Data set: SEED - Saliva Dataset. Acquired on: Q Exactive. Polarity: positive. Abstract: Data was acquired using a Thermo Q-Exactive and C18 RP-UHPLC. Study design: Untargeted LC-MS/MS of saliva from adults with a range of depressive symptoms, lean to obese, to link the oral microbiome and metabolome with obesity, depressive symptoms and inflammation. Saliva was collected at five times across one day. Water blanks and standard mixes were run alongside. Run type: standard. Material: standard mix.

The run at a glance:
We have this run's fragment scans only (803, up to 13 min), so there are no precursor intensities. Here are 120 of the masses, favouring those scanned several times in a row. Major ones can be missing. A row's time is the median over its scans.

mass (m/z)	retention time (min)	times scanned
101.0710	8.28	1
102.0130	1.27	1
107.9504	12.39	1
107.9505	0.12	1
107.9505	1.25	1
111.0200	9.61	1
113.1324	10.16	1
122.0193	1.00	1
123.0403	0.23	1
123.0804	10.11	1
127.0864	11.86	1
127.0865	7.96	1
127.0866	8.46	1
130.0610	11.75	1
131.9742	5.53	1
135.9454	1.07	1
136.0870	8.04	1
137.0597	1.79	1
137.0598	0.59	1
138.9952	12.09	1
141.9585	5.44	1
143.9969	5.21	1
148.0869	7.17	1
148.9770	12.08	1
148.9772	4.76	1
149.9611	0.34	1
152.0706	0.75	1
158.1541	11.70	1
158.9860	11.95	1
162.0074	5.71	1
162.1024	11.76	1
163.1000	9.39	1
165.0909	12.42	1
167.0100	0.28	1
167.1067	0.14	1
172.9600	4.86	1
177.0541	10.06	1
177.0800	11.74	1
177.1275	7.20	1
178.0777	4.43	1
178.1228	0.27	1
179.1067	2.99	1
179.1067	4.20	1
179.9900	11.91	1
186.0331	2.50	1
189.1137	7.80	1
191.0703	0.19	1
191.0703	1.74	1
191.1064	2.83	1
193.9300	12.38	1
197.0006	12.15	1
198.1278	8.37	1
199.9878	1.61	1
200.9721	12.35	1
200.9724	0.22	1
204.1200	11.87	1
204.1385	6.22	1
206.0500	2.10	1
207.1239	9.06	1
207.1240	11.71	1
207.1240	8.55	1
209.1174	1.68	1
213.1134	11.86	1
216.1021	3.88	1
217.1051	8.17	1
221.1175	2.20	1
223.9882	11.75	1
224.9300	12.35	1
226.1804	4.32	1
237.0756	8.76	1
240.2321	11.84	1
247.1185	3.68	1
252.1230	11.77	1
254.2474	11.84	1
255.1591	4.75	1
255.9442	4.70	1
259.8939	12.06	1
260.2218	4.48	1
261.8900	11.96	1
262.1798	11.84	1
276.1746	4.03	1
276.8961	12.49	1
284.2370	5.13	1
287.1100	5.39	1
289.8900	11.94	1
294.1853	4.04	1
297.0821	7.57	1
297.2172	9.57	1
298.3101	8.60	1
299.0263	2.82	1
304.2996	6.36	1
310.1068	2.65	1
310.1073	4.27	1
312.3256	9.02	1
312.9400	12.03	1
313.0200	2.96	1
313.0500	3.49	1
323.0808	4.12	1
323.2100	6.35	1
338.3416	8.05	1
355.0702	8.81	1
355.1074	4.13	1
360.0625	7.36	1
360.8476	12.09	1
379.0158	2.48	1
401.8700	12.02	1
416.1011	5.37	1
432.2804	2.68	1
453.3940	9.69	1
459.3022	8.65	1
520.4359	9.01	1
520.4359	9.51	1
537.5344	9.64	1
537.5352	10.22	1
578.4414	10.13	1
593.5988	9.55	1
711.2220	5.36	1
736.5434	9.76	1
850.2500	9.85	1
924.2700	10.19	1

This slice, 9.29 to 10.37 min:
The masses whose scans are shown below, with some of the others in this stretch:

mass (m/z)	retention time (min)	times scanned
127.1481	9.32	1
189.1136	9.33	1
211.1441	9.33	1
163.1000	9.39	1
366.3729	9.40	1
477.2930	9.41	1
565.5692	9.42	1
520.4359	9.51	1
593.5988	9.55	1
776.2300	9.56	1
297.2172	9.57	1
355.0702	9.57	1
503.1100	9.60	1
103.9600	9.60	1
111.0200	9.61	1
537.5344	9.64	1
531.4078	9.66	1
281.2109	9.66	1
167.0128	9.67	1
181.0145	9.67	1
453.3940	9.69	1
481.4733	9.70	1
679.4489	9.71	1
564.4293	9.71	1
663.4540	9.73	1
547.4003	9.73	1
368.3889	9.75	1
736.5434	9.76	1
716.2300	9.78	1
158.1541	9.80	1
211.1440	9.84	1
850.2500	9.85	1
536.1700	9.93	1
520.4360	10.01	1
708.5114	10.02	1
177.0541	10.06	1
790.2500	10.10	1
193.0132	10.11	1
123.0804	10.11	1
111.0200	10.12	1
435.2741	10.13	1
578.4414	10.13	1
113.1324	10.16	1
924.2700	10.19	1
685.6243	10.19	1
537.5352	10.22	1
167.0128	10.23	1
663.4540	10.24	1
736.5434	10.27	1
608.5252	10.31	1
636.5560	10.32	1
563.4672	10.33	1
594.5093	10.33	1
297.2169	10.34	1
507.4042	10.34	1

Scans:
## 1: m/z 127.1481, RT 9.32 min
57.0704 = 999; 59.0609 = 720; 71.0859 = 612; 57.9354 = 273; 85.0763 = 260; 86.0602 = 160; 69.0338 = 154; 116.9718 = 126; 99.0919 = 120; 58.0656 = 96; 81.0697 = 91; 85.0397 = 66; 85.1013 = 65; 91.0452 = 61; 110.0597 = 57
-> Ion formula C9H19+; adduct and structure open.

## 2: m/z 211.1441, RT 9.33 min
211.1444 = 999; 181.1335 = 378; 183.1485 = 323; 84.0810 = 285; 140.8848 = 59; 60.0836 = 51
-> Ion C11H19N2O2+, likely [M+H]+ of C11H18N2O2; structure open. Estimated probability 0.81. Likely class: Carboxylic acids and derivatives.
Annotated peaks: 211.1444 precursor; 183.1485 C10H19N2O+ (CO lost); 181.1335 C10H17N2O+ (CH2O lost); 84.0810 C5H10N+ (C6H9NO2 lost)
Possible structures for C11H18N2O2 [M+H]+ (probability): CC(C)C1N=C(O)C2(C)CCCN2C1=O, p=0.15; something else, p=0.85

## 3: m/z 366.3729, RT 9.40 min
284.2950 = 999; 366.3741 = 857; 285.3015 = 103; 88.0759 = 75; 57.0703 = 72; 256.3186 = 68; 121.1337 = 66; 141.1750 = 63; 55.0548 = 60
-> [M+H]+ of C24H47NO; probably N-cyclohexyloctadecanamide, CCCCCCCCCCCCCCCCCC(=O)NC1CCCCC1 or a near isomer. Estimated probability 0.76.
Annotated peaks: 366.3741 precursor; 284.2950 C18H38NO+ (C6H10 lost); 88.0759 C4H10NO+; 57.0703 C4H9+; 55.0548 C4H7+

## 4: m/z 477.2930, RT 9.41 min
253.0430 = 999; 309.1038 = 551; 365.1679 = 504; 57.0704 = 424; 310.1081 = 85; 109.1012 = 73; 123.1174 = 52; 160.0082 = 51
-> Best ion formula, uncertain: C28H43FO3P+. Estimated probability 0.62.
Annotated peaks: 365.1679 C20H27FO3P+ (C8H16 lost); 309.1038 C16H19FO3P+ (C12H24 lost); 253.0430 C12H11FO3P+; 123.1174 C9H15+; 109.1012 C8H13+; 57.0704 C4H9+
Possible structures for C28H42FO3P [M+H]+ (probability): CC(C)(C)c1ccc(OP(=O)(F)Oc2ccc(C(C)(C)C)cc2C(C)(C)C)c(C(C)(C)C)c1, p=0.49; something else, p=0.51

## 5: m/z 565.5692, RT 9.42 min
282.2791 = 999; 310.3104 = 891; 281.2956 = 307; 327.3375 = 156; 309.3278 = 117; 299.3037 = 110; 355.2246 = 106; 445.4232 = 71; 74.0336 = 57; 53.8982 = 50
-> [M+H]+ of C36H72N2O2; probably N-[2-(hexadecanoylamino)ethyl]octadecanamide, CCCCCCCCCCCCCCCCCC(=O)NCCNC(=O)CCCCCCCCCCCCCCC or a near isomer. Estimated probability 0.73. Likely class: Fatty Acyls.
Annotated peaks: 327.3375 C20H43N2O+; 310.3104 C20H40NO+; 309.3278 C20H41N2+; 282.2791 C18H36NO+; 281.2956 C18H37N2+

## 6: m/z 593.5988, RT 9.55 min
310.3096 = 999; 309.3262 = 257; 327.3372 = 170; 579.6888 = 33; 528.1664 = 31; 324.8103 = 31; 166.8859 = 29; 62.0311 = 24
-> [M+H]+ of C38H76N2O2; probably CCCCCCCCCCCCCCCCCC(=O)NCCNC(=O)CCCCCCCCCCCCCCCCC or a near isomer. Estimated probability 0.74.
Annotated peaks: 327.3372 C20H43N2O+; 310.3096 C20H40NO+; 309.3262 C20H41N2+

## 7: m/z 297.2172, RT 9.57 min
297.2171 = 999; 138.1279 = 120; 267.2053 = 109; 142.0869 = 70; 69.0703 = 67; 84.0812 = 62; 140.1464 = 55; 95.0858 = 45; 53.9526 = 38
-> Best ion formula, uncertain: C16H29N2O3+. Estimated probability 0.83.
Annotated peaks: 297.2171 precursor; 142.0869 C7H12NO2+ (C9H17NO lost); 138.1279 C9H16N+ (C7H13NO3 lost); 95.0858 C7H11+; 84.0812 C5H10N+; 69.0703 C5H9+

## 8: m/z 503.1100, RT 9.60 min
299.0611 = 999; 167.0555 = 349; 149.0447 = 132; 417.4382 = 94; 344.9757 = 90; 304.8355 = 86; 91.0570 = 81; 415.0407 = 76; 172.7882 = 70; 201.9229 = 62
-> Likely siloxane background ion. Estimated probability 0.95.

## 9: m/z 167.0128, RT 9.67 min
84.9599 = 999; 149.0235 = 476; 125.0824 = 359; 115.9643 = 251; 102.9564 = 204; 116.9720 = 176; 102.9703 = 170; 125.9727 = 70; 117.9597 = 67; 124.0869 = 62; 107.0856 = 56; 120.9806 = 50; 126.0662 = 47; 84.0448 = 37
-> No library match. No formula scored well.

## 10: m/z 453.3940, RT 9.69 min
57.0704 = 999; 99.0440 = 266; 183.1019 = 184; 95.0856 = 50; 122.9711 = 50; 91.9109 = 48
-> Best ion formula, uncertain: C28H53O4+. Estimated probability 0.65.
Annotated peaks: 183.1019 C10H15O3+; 99.0440 C5H7O2+; 95.0856 C7H11+; 57.0704 C4H9+

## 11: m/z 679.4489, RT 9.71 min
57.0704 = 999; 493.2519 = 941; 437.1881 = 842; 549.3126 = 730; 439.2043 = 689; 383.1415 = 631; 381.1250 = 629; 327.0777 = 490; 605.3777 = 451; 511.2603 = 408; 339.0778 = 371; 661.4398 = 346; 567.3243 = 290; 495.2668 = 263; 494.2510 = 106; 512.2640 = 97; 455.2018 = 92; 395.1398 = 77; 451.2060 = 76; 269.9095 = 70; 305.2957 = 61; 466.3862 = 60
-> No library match. Formula candidates: C42H64O5P+, score 0.40; C32H63N4O11+, score 0.09. Losses from the precursor: H2O to 661.4398. Fragments with one fitting formula: 57.0704 C4H9+.

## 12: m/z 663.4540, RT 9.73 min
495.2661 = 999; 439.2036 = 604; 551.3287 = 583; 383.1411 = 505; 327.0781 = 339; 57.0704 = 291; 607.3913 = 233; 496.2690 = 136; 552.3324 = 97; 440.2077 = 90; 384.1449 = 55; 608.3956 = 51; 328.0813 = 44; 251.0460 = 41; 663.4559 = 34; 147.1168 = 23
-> Level 2: Tris(2,4-di-tert-butylphenyl)phosphate | C42H63O4P | [M+H]+ | CC(C)(C)c1ccc(OP(=O)(Oc2ccc(C(C)(C)C)cc2C(C)(C)C)Oc2ccc(C(C)(C)C)cc2C(C)(C)C)c(C(C)(C)C)c1.
Annotated peaks: 663.4559 precursor; 607.3913 C38H56O4P+ (C4H8 lost); 551.3287 C34H48O4P+ (C8H16 lost); 495.2661 C30H40O4P+ (C12H24 lost); 439.2036 C26H32O4P+; 383.1411 C22H24O4P+; 327.0781 C18H16O4P+

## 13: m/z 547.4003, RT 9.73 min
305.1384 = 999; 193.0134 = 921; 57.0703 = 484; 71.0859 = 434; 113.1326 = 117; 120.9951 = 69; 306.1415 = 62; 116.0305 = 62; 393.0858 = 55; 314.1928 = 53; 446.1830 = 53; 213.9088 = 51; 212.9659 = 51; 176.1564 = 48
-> Ion C33H55O6+, likely [M+H]+ of C33H54O6; structure open. Estimated probability 0.99. Likely class: Benzene and substituted derivatives.
Annotated peaks: 305.1384 C17H21O5+; 193.0134 C9H5O5+; 113.1326 C8H17+; 71.0859 C5H11+; 57.0703 C4H9+

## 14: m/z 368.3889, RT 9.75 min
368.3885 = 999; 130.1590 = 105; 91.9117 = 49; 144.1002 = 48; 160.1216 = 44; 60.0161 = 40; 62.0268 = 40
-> Best ion formula, uncertain: C24H50NO+.

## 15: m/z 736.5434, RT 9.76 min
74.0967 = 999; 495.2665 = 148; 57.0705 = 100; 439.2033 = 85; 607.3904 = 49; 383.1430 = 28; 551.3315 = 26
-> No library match. Formula candidates: C46H75NO4P+, score 0.11. Fragments with one fitting formula: 74.0967 C4H12N+, 57.0705 C4H9+.

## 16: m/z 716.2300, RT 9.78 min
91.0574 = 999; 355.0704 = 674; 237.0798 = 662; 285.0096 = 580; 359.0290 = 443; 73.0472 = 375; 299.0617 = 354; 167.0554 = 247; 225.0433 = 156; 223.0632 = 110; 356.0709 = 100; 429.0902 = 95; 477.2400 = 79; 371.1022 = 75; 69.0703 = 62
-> Likely siloxane background ion. Estimated probability 0.95.

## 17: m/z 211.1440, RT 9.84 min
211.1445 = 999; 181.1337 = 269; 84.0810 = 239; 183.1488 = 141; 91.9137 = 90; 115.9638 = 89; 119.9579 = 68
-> Ion formula C11H19N2O2+; adduct and structure open. Estimated probability 0.98.
Annotated peaks: 211.1445 precursor; 183.1488 C10H19N2O+ (CO lost); 181.1337 C10H17N2O+ (CH2O lost); 84.0810 C5H10N+ (C6H9NO2 lost)

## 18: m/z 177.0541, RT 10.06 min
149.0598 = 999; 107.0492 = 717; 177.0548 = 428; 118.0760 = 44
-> Ion C10H9O3+, likely [M+H]+ of C10H8O3; structure open. Estimated probability 0.90.
Annotated peaks: 177.0548 precursor; 149.0598 C9H9O2+ (CO lost); 107.0492 C7H7O+ (C3H2O2 lost)
Possible structures for C10H8O3 [M+H]+ (probability): 4H-chromen-7-yl formate, O=COc1ccc2c(c1)OC=CC2, p=0.21; something else, p=0.79

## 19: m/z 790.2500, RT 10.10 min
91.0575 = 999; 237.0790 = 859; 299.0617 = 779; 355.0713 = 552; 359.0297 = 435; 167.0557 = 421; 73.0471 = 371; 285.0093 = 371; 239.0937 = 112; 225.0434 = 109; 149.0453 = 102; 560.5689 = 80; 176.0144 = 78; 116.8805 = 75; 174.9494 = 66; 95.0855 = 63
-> Likely siloxane background ion. Estimated probability 0.95.

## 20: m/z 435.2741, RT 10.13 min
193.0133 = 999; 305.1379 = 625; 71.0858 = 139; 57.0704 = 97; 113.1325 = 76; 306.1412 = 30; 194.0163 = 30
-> Ion C25H39O6+, likely [M+H]+ of C25H38O6; structure open. Estimated probability 0.98. Likely class: Benzene and substituted derivatives.
Annotated peaks: 305.1379 C17H21O5+ (C8H18O lost); 193.0133 C9H5O5+; 113.1325 C8H17+; 71.0858 C5H11+; 57.0704 C4H9+
Possible structures for C25H38O6 [M+H]+ (probability): 2,5-bis(2-ethylhexoxycarbonyl)benzoic acid, CCCCC(CC)COC(=O)c1ccc(C(=O)OCC(CC)CCCC)c(C(=O)O)c1, p=0.10; 2,4-Di-(2-ethylhexyl) trimellitate, CCCCC(CC)COC(=O)c1ccc(C(=O)O)c(C(=O)OCC(CC)CCCC)c1, p=0.06; 3,4-bis(2-ethylhexoxycarbonyl)benzoic acid, CCCCC(CC)COC(=O)c1ccc(C(=O)O)cc1C(=O)OCC(CC)CCCC, p=0.06; 2,5-bis(octoxycarbonyl)benzoic acid, CCCCCCCCOC(=O)c1ccc(C(=O)OCCCCCCCC)c(C(=O)O)c1, p=0.04; something else, p=0.74

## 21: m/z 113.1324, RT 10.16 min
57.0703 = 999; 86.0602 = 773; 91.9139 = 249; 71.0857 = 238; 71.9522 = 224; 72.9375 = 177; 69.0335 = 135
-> Ion formula C8H17+; adduct and structure open.

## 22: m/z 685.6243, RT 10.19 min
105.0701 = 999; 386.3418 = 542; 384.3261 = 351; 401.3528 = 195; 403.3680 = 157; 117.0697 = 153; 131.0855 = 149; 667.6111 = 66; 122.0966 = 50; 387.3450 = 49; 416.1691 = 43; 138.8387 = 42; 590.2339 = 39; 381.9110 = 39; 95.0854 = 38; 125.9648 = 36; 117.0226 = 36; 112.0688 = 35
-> Ion C44H81N2O3+, likely [M+H]+ of C44H80N2O3; structure open. Estimated probability 0.83. Likely class: Fatty Acyls.
Annotated peaks: 667.6111 C44H79N2O2+ (H2O lost); 403.3680 C26H47N2O+; 401.3528 C26H45N2O+; 386.3418 C26H44NO+; 384.3261 C26H42NO+; 131.0855 C10H11+; 122.0966 C8H12N+; 117.0697 C9H9+; 105.0701 C8H9+

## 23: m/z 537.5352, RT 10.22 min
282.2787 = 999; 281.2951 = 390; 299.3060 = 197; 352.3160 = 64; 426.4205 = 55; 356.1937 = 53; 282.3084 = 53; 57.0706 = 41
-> [M+H]+ of C34H68N2O2; probably N-[2-(hexadecanoylamino)ethyl]hexadecanamide, CCCCCCCCCCCCCCCC(=O)NCCNC(=O)CCCCCCCCCCCCCCC or a near isomer. Estimated probability 0.72. Likely class: Fatty Acyls.
Annotated peaks: 299.3060 C18H39N2O+; 282.2787 C18H36NO+; 281.2951 C18H37N2+; 57.0706 C4H9+

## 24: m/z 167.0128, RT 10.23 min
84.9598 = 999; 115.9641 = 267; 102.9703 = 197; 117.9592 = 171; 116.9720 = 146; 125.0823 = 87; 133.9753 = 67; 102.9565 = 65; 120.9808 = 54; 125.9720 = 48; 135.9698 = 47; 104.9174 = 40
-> Likely inorganic or metal-containing ion. Estimated probability 0.80.

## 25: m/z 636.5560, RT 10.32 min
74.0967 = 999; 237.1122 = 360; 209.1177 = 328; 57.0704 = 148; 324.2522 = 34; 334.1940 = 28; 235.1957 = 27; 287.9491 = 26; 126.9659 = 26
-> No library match. Formula candidates: C39H74NO5+, score 0.86. Assuming C39H74NO5+: fragments: 237.1122 C13H17O4+, 209.1177 C12H17O3+, 57.0704 C4H9+.

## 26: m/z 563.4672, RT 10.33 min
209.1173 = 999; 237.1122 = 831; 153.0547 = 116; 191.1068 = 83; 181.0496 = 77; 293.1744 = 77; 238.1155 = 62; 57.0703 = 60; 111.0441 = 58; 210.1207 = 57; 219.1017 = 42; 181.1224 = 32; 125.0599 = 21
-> Ion formula C35H63O5+; adduct and structure open. Estimated probability 0.98.
Annotated peaks: 293.1744 C17H25O4+; 237.1122 C13H17O4+; 219.1017 C13H15O3+; 209.1173 C12H17O3+; 191.1068 C12H15O2+; 181.0496 C9H9O4+; 153.0547 C8H9O3+; 111.0441 C6H7O2+; 57.0703 C4H9+

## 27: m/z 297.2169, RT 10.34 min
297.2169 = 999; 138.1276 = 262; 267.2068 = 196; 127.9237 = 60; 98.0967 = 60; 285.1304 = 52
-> Ion C16H29N2O3+, likely [M+H]+ of C16H28N2O3; structure open. Estimated probability 0.75.
Annotated peaks: 297.2169 precursor; 267.2068 C15H27N2O2+ (CH2O lost); 138.1276 C9H16N+ (C7H13NO3 lost); 98.0967 C6H12N+ (C10H17NO3 lost)

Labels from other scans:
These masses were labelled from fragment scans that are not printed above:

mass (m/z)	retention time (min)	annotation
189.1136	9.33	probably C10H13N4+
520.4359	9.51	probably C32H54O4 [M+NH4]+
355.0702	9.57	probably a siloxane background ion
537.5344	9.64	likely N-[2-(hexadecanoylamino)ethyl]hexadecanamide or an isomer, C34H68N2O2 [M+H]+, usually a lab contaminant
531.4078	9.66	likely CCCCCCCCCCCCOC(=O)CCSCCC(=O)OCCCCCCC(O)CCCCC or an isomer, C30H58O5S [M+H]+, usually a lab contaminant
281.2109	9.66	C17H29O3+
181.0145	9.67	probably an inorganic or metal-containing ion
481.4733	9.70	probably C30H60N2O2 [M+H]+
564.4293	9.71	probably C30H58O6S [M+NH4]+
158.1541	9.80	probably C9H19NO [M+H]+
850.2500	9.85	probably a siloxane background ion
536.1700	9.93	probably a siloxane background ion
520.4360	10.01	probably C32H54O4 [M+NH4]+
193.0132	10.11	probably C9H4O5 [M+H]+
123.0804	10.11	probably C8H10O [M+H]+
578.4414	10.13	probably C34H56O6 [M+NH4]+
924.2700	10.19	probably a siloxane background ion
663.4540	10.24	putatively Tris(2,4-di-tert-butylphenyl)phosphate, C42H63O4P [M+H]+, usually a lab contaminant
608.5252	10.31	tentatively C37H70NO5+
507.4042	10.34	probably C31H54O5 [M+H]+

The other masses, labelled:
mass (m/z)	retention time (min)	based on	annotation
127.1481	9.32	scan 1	probably C9H19+
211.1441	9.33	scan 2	probably C11H18N2O2 [M+H]+
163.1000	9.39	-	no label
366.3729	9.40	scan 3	likely N-cyclohexyloctadecanamide or an isomer, C24H47NO [M+H]+, usually a lab contaminant
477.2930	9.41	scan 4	tentatively C28H43FO3P+
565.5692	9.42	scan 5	likely N-[2-(hexadecanoylamino)ethyl]octadecanamide or an isomer, C36H72N2O2 [M+H]+, usually a lab contaminant
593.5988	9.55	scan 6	likely CCCCCCCCCCCCCCCCCC(=O)NCCNC(=O)CCCCCCCCCCCCCCCCC or an isomer, C38H76N2O2 [M+H]+, usually a lab contaminant
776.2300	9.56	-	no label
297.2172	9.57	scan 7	tentatively C16H29N2O3+
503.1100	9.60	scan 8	probably a siloxane background ion
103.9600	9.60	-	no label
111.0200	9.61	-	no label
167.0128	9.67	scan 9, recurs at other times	no label (perhaps background, or a peak's tail)
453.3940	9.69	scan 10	tentatively C28H53O4+
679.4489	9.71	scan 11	no label
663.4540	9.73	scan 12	putatively Tris(2,4-di-tert-butylphenyl)phosphate, C42H63O4P [M+H]+, usually a lab contaminant
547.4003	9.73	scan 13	probably C33H54O6 [M+H]+
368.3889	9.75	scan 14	tentatively C24H50NO+
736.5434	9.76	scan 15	no label
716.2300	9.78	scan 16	probably a siloxane background ion
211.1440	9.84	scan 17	C11H19N2O2+
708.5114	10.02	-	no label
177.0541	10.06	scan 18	probably C10H8O3 [M+H]+
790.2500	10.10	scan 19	probably a siloxane background ion
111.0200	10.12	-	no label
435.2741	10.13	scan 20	probably C25H38O6 [M+H]+
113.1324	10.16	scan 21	probably C8H17+
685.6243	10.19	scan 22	probably C44H80N2O3 [M+H]+
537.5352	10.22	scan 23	likely N-[2-(hexadecanoylamino)ethyl]hexadecanamide or an isomer, C34H68N2O2 [M+H]+, usually a lab contaminant
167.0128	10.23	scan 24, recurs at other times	probably an inorganic or metal-containing ion (perhaps background, or a peak's tail)
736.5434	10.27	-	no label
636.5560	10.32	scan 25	no label
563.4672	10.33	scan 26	C35H63O5+
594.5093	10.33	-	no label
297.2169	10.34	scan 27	probably C16H28N2O3 [M+H]+